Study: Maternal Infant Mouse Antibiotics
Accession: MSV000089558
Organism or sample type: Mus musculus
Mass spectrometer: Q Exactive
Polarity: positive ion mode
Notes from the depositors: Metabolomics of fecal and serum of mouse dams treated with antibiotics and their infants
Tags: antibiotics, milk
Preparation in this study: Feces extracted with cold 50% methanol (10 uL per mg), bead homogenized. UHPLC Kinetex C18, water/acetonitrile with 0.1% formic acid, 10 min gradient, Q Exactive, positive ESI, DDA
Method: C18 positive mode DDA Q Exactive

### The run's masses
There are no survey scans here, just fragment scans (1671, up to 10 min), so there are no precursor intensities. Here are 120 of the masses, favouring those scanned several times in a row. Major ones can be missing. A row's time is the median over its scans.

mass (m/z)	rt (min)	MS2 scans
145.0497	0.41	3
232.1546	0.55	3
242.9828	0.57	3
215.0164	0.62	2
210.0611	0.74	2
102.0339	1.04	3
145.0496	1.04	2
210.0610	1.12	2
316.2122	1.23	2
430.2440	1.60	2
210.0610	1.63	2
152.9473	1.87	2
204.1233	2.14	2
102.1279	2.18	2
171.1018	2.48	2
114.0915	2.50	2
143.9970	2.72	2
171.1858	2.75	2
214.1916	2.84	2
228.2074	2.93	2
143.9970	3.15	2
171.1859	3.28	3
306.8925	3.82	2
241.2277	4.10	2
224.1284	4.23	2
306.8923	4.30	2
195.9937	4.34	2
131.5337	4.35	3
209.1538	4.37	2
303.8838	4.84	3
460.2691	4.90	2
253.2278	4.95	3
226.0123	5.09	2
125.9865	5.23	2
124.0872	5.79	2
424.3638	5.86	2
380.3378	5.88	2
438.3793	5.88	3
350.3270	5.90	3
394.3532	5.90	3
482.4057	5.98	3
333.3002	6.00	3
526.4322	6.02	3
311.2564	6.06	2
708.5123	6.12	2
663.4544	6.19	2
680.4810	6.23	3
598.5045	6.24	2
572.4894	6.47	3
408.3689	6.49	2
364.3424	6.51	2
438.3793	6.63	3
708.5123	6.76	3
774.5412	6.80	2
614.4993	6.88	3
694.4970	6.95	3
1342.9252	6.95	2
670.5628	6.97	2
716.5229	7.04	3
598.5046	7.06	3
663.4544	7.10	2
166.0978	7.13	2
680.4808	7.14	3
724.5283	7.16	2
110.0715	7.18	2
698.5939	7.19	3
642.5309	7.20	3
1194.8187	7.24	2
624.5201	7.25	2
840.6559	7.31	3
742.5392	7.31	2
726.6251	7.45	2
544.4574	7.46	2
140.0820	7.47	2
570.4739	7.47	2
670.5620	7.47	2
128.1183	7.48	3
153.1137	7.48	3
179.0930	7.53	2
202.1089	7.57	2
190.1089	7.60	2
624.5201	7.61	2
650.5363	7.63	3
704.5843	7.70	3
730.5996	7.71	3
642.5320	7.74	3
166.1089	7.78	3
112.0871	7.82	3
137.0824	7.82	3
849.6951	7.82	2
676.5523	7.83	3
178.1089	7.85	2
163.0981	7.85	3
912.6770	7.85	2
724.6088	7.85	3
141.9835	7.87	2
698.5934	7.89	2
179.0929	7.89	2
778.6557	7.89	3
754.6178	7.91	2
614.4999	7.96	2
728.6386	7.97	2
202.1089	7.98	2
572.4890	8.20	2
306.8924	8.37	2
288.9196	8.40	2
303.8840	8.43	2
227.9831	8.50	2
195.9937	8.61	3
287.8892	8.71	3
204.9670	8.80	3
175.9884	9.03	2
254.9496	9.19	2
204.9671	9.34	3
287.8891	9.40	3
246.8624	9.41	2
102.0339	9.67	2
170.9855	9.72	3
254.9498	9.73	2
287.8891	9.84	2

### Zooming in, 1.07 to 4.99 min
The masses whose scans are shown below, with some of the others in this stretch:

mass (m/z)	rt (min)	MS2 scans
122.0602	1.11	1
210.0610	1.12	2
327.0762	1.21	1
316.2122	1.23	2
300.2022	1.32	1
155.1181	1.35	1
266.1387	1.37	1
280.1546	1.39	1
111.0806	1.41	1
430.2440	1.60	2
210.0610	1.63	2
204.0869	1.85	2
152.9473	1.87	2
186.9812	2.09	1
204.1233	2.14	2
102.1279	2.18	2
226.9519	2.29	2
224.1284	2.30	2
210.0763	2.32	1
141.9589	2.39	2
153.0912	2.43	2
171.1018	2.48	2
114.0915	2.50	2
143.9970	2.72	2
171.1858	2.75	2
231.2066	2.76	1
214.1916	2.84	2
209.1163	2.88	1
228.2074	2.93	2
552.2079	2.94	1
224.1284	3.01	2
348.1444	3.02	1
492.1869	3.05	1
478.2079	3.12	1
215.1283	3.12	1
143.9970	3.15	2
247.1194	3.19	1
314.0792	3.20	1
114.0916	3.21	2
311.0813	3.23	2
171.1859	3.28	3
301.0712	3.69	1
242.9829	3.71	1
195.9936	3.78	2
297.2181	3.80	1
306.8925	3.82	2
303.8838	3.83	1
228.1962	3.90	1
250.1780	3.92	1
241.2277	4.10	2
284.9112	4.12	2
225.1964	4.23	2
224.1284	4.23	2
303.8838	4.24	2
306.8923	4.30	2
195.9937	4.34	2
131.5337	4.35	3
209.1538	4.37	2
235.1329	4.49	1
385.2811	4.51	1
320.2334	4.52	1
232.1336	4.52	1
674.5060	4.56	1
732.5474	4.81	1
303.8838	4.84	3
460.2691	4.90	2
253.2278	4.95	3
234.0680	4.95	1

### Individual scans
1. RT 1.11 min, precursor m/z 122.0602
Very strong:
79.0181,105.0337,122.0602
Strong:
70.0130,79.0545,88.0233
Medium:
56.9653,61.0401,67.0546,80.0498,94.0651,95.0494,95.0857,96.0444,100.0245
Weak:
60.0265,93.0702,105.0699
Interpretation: [M+H]+ of C7H7NO; a weak lead is Benzamide, NC(=O)c1ccccc1 or something close to it. Class: Benzene and substituted derivatives.
Ranked candidates for C7H7NO [M+H]+: Benzamide, NC(=O)c1ccccc1 45%; something else 55%
Annotated peaks: m/z 67.0546 C5H7+ (loss of C2HNO); m/z 79.0181 C5H3O+ (loss of C2H5N); m/z 79.0545 C6H7+ (loss of HNCO); m/z 80.0498 C5H6N+ (loss of C2H2O); m/z 94.0651 C6H8N+ (loss of CO); m/z 95.0494 C6H7O+ (loss of HCN); m/z 96.0444 C5H6NO+ (loss of C2H2); m/z 105.0337 C7H5O+ (loss of NH3); m/z 122.0602 C7H8NO+ (precursor)

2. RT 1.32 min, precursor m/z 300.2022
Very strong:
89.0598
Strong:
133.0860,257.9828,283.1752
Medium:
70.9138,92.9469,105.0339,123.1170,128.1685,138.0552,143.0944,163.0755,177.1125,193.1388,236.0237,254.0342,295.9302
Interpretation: Likely Hexaethylene glycol, OCCOCCOCCOCCOCCOCCO (C12H26O7, [M+NH4]+). Class: Organooxygen compounds.
Ranked candidates for C12H26O7 [M+NH4]+: Hexaethylene glycol, OCCOCCOCCOCCOCCOCCO 88%; something else 12%
Annotated peaks: m/z 89.0598 C4H9O2+; m/z 105.0339 C7H5O+; m/z 123.1170 C9H15+; m/z 133.0860 C6H13O3+; m/z 163.0755 C10H11O2+; m/z 283.1752 C12H27O7+ (loss of NH3)

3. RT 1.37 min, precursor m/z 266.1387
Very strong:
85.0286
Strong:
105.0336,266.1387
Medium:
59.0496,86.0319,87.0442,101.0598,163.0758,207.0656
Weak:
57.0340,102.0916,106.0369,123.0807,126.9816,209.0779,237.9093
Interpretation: Ion formula C14H20NO4+; adduct and structure open.
Annotated peaks: m/z 59.0496 C3H7O+; m/z 85.0286 C4H5O2+; m/z 87.0442 C4H7O2+; m/z 101.0598 C5H9O2+; m/z 105.0336 C7H5O+; m/z 123.0807 C8H11O+; m/z 163.0758 C10H11O2+; m/z 207.0656 C11H11O4+ (loss of C3H9N); m/z 266.1387 C14H20NO4+ (precursor)

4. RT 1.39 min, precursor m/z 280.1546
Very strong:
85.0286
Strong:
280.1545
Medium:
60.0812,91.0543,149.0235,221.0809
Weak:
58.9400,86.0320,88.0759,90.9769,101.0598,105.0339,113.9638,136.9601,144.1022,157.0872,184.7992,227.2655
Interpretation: Putatively Phenylacetyl-carnitine (C15H22NO4, [M]+): O=C(Cc1ccccc1)OC(CC(=O)O)C[N+](C)(C)C.
Annotated peaks: m/z 60.0812 C3H10N+ protonated trimethylamine; m/z 85.0286 C4H5O2+ acylcarnitine marker; m/z 91.0543 C7H7+ benzyl/tropylium; m/z 144.1022 C7H14NO2+; m/z 221.0809 C12H13O4+ (loss of C3H9N); m/z 280.1545 C15H22NO4+ (precursor)

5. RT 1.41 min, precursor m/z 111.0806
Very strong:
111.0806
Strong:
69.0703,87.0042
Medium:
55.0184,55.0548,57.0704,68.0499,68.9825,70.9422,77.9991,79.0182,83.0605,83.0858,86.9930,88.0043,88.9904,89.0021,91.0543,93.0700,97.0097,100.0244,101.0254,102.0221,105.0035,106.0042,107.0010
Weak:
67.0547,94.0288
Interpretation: Ion formula C7H11O+; adduct and structure open.

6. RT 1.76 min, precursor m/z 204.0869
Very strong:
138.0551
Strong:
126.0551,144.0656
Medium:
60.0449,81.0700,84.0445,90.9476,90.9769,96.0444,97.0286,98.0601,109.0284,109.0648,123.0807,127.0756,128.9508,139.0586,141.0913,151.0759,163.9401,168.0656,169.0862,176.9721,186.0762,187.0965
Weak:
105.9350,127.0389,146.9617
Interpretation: [M+H-H2O]+ of C8H15NO6; a weak lead is N-acetylglucosamine, CC(=O)NC1C(O)OC(CO)C(O)C1O or something close to it. Class: Organooxygen compounds.
Ranked candidates for C8H15NO6 [M+H-H2O]+: N-acetylglucosamine, CC(=O)NC1C(O)OC(CO)C(O)C1O 29%; N-Acetyl-D-Mannosamine, CC(=O)NC(C=O)C(O)C(O)C(O)CO 5%; something else 66%
Annotated peaks: m/z 60.0449 C2H6NO+; m/z 81.0700 C6H9+; m/z 84.0445 C4H6NO+; m/z 96.0444 C5H6NO+; m/z 97.0286 C5H5O2+; m/z 98.0601 C5H8NO+; m/z 109.0284 C6H5O2+; m/z 109.0648 C7H9O+ (loss of CH5NO4); m/z 126.0551 C6H8NO2+ (loss of C2H6O3); m/z 127.0389 C6H7O3+ (loss of C2H7NO2); m/z 127.0756 C7H11O2+ (loss of CH3NO3); m/z 138.0551 C7H8NO2+; m/z 144.0656 C6H10NO3+ (loss of C2H4O2); m/z 168.0656 C8H10NO3+ (loss of 2 H2O); m/z 186.0762 C8H12NO4+ (loss of H2O)

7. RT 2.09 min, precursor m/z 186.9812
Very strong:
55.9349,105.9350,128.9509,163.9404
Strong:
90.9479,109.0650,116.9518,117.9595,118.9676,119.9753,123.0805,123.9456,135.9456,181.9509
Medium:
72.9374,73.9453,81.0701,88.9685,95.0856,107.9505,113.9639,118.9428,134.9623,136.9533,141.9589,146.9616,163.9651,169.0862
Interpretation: Likely inorganic or metal-containing ion.

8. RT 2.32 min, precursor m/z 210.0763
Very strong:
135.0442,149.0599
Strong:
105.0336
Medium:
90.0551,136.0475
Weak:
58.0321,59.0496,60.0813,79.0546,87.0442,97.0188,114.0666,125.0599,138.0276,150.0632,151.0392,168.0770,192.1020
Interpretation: Ion formula C10H12NO4+; adduct and structure open.
Annotated peaks: m/z 90.0551 C3H8NO2+; m/z 105.0336 C7H5O+; m/z 125.0599 C7H9O2+ (loss of C3H3NO2); m/z 135.0442 C8H7O2+ (loss of C2H5NO2); m/z 149.0599 C9H9O2+ (loss of CH3NO2)

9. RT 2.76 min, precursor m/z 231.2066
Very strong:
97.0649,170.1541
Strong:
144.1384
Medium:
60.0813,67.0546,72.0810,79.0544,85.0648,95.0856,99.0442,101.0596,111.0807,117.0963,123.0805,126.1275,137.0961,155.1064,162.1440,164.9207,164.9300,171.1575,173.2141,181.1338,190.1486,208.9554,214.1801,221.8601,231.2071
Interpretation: Ion formula probably C12H27N2O2+.
Annotated peaks: m/z 60.0813 C3H10N+; m/z 67.0546 C5H7+; m/z 72.0810 C4H10N+; m/z 79.0544 C6H7+; m/z 85.0648 C5H9O+; m/z 95.0856 C7H11+; m/z 97.0649 C6H9O+; m/z 99.0442 C5H7O2+; m/z 101.0596 C5H9O2+; m/z 111.0807 C7H11O+; m/z 123.0805 C8H11O+; m/z 126.1275 C8H16N+; m/z 144.1384 C8H18NO+ (loss of C4H9NO); m/z 170.1541 C10H20NO+ (loss of C2H7NO); m/z 214.1801 C12H24NO2+ (loss of NH3); m/z 231.2071 C12H27N2O2+ (precursor)

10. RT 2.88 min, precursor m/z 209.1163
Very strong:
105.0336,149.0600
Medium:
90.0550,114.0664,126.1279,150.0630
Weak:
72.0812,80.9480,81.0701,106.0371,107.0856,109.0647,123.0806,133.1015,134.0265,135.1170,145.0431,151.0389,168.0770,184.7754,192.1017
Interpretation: Fragments with one fitting formula: 114.0664 C4H8N3O+. Formula: undetermined. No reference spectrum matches.

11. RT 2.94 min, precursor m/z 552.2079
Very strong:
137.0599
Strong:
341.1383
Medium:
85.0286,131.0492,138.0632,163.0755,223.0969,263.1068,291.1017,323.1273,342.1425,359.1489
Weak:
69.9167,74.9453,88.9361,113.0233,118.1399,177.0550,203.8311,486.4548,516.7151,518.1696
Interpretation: Ion C26H34NO12+, likely [M+NH4]+ of C26H30O12; structure open. Class: Lignan glycosides.
Annotated peaks: m/z 85.0286 C4H5O2+; m/z 131.0492 C9H7O+; m/z 137.0599 C8H9O2+; m/z 163.0755 C10H11O2+; m/z 223.0969 C12H15O4+; m/z 263.1068 C18H15O2+; m/z 291.1017 C19H15O3+; m/z 323.1273 C20H19O4+; m/z 341.1383 C20H21O5+; m/z 359.1489 C20H23O6+

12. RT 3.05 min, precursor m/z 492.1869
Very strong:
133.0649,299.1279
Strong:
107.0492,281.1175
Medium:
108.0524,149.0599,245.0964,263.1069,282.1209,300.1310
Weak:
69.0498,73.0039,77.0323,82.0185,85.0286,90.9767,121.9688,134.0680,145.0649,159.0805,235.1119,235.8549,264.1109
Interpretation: [M+NH4]+ of C24H26O10; a weak lead is Enterolactone 3''-glucuronide, O=C1OCC(Cc2cccc(OC3OC(C(=O)O)C(O)C(O)C3O)c2)C1Cc1cccc(O)c1 or something close to it. Class: Lignan glycosides.
Ranked candidates for C24H26O10 [M+NH4]+: Enterolactone 3''-glucuronide, O=C1OCC(Cc2cccc(OC3OC(C(=O)O)C(O)C(O)C3O)c2)C1Cc1cccc(O)c1 26%; Enterolactone 3'-glucuronide, O=C1OCC(Cc2cccc(O)c2)C1Cc1cccc(OC2OC(C(=O)O)C(O)C(O)C2O)c1 24%; something else 50%
Annotated peaks: m/z 107.0492 C7H7O+; m/z 133.0649 C9H9O+; m/z 145.0649 C10H9O+; m/z 149.0599 C9H9O2+; m/z 245.0964 C18H13O+; m/z 263.1069 C18H15O2+; m/z 281.1175 C18H17O3+; m/z 299.1279 C18H19O4+

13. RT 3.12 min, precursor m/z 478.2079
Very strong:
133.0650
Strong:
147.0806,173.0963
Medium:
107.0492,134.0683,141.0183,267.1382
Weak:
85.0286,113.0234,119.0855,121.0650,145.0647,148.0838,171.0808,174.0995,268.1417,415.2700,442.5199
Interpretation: Ion C24H32NO9+, likely [M+NH4]+ of C24H28O9; structure open.
Annotated peaks: m/z 85.0286 C4H5O2+; m/z 107.0492 C7H7O+; m/z 133.0650 C9H9O+; m/z 141.0183 C6H5O4+; m/z 147.0806 C10H11O+; m/z 173.0963 C12H13O+; m/z 267.1382 C18H19O2+

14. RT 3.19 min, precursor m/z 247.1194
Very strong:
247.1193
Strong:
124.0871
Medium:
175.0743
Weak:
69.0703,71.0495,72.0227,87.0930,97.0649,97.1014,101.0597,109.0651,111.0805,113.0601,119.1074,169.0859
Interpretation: The ion is best explained as C12H15N4O2+.
Annotated peaks: m/z 69.0703 C5H9+; m/z 71.0495 C4H7O+; m/z 97.0649 C6H9O+; m/z 101.0597 C5H9O2+; m/z 109.0651 C7H9O+; m/z 111.0805 C7H11O+; m/z 113.0601 C6H9O2+; m/z 124.0871 C6H10N3+; m/z 175.0743 C9H9N3O+•; m/z 247.1193 C12H15N4O2+ (precursor)

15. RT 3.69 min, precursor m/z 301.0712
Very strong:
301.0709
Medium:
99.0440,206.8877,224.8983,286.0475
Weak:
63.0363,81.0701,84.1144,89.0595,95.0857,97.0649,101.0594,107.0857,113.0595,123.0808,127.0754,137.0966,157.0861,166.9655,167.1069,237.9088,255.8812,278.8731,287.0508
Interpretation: Ion formula C16H13O6+; adduct and structure open.

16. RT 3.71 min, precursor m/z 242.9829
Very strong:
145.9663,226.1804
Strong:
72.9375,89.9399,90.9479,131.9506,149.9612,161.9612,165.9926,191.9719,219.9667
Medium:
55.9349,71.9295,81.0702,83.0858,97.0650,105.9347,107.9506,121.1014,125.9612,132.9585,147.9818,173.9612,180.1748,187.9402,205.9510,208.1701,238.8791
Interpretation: Likely inorganic or metal-containing ion.

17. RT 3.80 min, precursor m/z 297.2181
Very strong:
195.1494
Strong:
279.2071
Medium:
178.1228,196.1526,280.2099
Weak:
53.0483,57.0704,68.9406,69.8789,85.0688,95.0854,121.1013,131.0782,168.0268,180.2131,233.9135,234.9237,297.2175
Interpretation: Ion formula C16H29N2O3+; adduct and structure open.
Annotated peaks: m/z 121.1013 C9H13+; m/z 178.1228 C11H16NO+; m/z 195.1494 C11H19N2O+; m/z 279.2071 C16H27N2O2+ (loss of H2O); m/z 297.2175 C16H29N2O3+ (precursor)

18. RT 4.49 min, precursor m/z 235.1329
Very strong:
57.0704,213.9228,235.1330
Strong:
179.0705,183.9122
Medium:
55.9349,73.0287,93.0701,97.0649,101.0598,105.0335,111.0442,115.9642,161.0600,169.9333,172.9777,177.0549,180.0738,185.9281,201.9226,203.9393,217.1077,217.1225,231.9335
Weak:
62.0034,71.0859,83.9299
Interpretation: Ion C14H19O3+, likely [M+H]+ of C14H18O3; structure open.
Ranked candidates for C14H18O3 [M+H]+: 1-[4-(1,3-dioxolan-2-yl)phenyl]-2,2-dimethylpropan-1-one, CC(C)(C)C(=O)c1ccc(C2OCCO2)cc1 10%; something else 90%
Annotated peaks: m/z 57.0704 C4H9+; m/z 71.0859 C5H11+; m/z 73.0287 C3H5O2+; m/z 93.0701 C7H9+; m/z 97.0649 C6H9O+; m/z 101.0598 C5H9O2+; m/z 105.0335 C7H5O+; m/z 111.0442 C6H7O2+; m/z 161.0600 C10H9O2+ (loss of C4H10O); m/z 177.0549 C10H9O3+ (loss of C4H10); m/z 179.0705 C10H11O3+ (loss of C4H8); m/z 217.1225 C14H17O2+ (loss of H2O); m/z 235.1330 C14H19O3+ (precursor)

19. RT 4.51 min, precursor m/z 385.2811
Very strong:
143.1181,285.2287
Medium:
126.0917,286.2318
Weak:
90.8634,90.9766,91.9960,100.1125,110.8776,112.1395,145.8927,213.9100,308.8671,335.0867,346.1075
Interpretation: Ion formula probably C19H37N4O4+.
Ranked candidates for C19H36N4O4 [M+H]+: CC(C)(C)OC(=O)NCCCCCCNC(=O)NCCCCCCN=C=O (in silico) 17%; something else 83%
Annotated peaks: m/z 126.0917 C7H12NO+; m/z 143.1181 C7H15N2O+; m/z 285.2287 C14H29N4O2+

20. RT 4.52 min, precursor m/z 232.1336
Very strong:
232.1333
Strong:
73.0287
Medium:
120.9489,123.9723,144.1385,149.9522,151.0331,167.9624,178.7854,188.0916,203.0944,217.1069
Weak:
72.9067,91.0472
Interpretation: [M+H]+ of C14H17NO2; a weak lead is 7-Diethylamino-4-methylcoumarin, CCN(CC)c1ccc2c(C)cc(=O)oc2c1 or something close to it.

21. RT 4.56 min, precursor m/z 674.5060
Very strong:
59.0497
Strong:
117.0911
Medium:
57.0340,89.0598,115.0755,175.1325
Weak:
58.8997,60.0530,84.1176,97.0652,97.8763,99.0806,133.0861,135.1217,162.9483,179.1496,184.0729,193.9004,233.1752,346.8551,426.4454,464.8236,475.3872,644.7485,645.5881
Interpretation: C33H68O12, seen as [M+NH4]+; assigned to PPG (11), CC(O)COC(C)COC(C)COC(C)COC(C)COC(C)COC(C)COC(C)COC(C)COC(C)COC(C)CO. Class: Organooxygen compounds.
Ranked candidates for C33H68O12 [M+NH4]+: PPG (11), CC(O)COC(C)COC(C)COC(C)COC(C)COC(C)COC(C)COC(C)COC(C)COC(C)COC(C)CO 92%; something else 8%
Annotated peaks: m/z 57.0340 C3H5O+; m/z 59.0497 C3H7O+; m/z 89.0598 C4H9O2+; m/z 115.0755 C6H11O2+; m/z 117.0911 C6H13O2+; m/z 175.1325 C9H19O3+

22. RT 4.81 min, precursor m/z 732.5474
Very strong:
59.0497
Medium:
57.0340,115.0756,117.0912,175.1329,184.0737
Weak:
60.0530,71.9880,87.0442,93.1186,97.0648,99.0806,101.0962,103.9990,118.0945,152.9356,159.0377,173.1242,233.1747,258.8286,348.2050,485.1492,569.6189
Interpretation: C36H74O13, seen as [M+NH4]+; assigned to PPG (12), CC(O)COC(C)COC(C)COC(C)COC(C)COC(C)COC(C)COC(C)COC(C)COC(C)COC(C)COC(C)CO. Class: Organooxygen compounds.
Ranked candidates for C36H74O13 [M+NH4]+: PPG (12), CC(O)COC(C)COC(C)COC(C)COC(C)COC(C)COC(C)COC(C)COC(C)COC(C)COC(C)COC(C)CO 93%; something else 7%
Annotated peaks: m/z 57.0340 C3H5O+; m/z 59.0497 C3H7O+; m/z 115.0756 C6H11O2+; m/z 117.0912 C6H13O2+; m/z 175.1329 C9H19O3+

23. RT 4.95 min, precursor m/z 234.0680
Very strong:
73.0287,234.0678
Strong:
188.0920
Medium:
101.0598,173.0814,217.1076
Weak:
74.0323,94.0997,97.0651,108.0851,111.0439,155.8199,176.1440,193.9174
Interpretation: Fragments with one fitting formula: 173.0814 C8H13O4+. Formula: undetermined. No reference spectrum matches.

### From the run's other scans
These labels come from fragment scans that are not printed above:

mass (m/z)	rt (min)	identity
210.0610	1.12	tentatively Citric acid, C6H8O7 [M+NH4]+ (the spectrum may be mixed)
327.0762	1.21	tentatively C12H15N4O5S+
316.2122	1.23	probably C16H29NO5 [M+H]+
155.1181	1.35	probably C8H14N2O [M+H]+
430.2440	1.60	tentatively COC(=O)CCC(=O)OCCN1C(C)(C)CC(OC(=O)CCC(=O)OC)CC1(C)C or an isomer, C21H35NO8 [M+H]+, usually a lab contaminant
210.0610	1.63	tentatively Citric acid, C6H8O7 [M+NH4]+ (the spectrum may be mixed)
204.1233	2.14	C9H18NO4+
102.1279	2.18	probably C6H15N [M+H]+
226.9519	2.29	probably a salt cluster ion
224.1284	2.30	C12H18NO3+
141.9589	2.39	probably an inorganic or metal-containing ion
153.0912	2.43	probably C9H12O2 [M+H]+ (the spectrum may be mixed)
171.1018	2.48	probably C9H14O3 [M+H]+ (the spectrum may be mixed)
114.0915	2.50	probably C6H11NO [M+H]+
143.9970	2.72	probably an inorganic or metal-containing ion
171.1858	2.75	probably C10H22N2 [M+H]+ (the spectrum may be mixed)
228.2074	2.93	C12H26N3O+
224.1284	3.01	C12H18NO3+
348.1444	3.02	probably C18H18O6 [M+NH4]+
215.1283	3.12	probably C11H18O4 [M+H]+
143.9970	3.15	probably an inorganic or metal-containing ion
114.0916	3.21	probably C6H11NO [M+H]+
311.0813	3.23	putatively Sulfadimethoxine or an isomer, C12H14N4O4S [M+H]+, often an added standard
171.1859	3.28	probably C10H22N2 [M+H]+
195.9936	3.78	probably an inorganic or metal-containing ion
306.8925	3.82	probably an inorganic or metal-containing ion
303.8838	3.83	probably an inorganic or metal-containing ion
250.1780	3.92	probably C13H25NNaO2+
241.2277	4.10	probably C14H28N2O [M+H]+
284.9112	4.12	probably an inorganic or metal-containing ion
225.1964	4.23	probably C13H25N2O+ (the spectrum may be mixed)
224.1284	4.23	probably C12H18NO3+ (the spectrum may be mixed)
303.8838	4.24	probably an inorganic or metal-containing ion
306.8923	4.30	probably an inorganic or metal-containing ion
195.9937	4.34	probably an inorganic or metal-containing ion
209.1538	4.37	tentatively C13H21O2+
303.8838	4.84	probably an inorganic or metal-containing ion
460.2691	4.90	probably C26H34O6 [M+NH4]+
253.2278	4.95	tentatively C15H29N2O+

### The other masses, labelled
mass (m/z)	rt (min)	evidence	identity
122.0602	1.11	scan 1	tentatively Benzamide or an isomer, C7H7NO [M+H]+
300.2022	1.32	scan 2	likely Hexaethylene glycol, C12H26O7 [M+NH4]+, usually a lab contaminant
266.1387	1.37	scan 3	C14H20NO4+
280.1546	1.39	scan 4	putatively Phenylacetyl-carnitine, C15H22NO4 [M]+
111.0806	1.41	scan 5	probably C7H11O+
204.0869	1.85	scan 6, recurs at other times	tentatively N-acetylglucosamine or an isomer, C8H15NO6 [M+H-H2O]+ (perhaps background, or a peak's tail)
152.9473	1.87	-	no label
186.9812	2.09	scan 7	probably an inorganic or metal-containing ion
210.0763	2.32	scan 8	C10H12NO4+
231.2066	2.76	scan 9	tentatively C12H27N2O2+
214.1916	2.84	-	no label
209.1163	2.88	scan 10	no label
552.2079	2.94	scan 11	probably C26H30O12 [M+NH4]+
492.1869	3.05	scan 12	tentatively Enterolactone 3''-glucuronide or an isomer, C24H26O10 [M+NH4]+
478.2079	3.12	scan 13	probably C24H28O9 [M+NH4]+
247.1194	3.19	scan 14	C12H15N4O2+
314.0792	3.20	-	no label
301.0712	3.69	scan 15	probably C16H13O6+
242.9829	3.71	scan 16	probably an inorganic or metal-containing ion
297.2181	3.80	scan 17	C16H29N2O3+
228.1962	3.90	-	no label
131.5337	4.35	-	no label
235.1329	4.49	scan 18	probably C14H18O3 [M+H]+
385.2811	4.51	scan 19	tentatively C19H37N4O4+
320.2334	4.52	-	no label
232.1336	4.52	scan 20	tentatively 7-Diethylamino-4-methylcoumarin or an isomer, C14H17NO2 [M+H]+, usually a lab contaminant
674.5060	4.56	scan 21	PPG (11), C33H68O12 [M+NH4]+, usually a lab contaminant
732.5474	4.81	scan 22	PPG (12), C36H74O13 [M+NH4]+, usually a lab contaminant
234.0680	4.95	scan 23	no label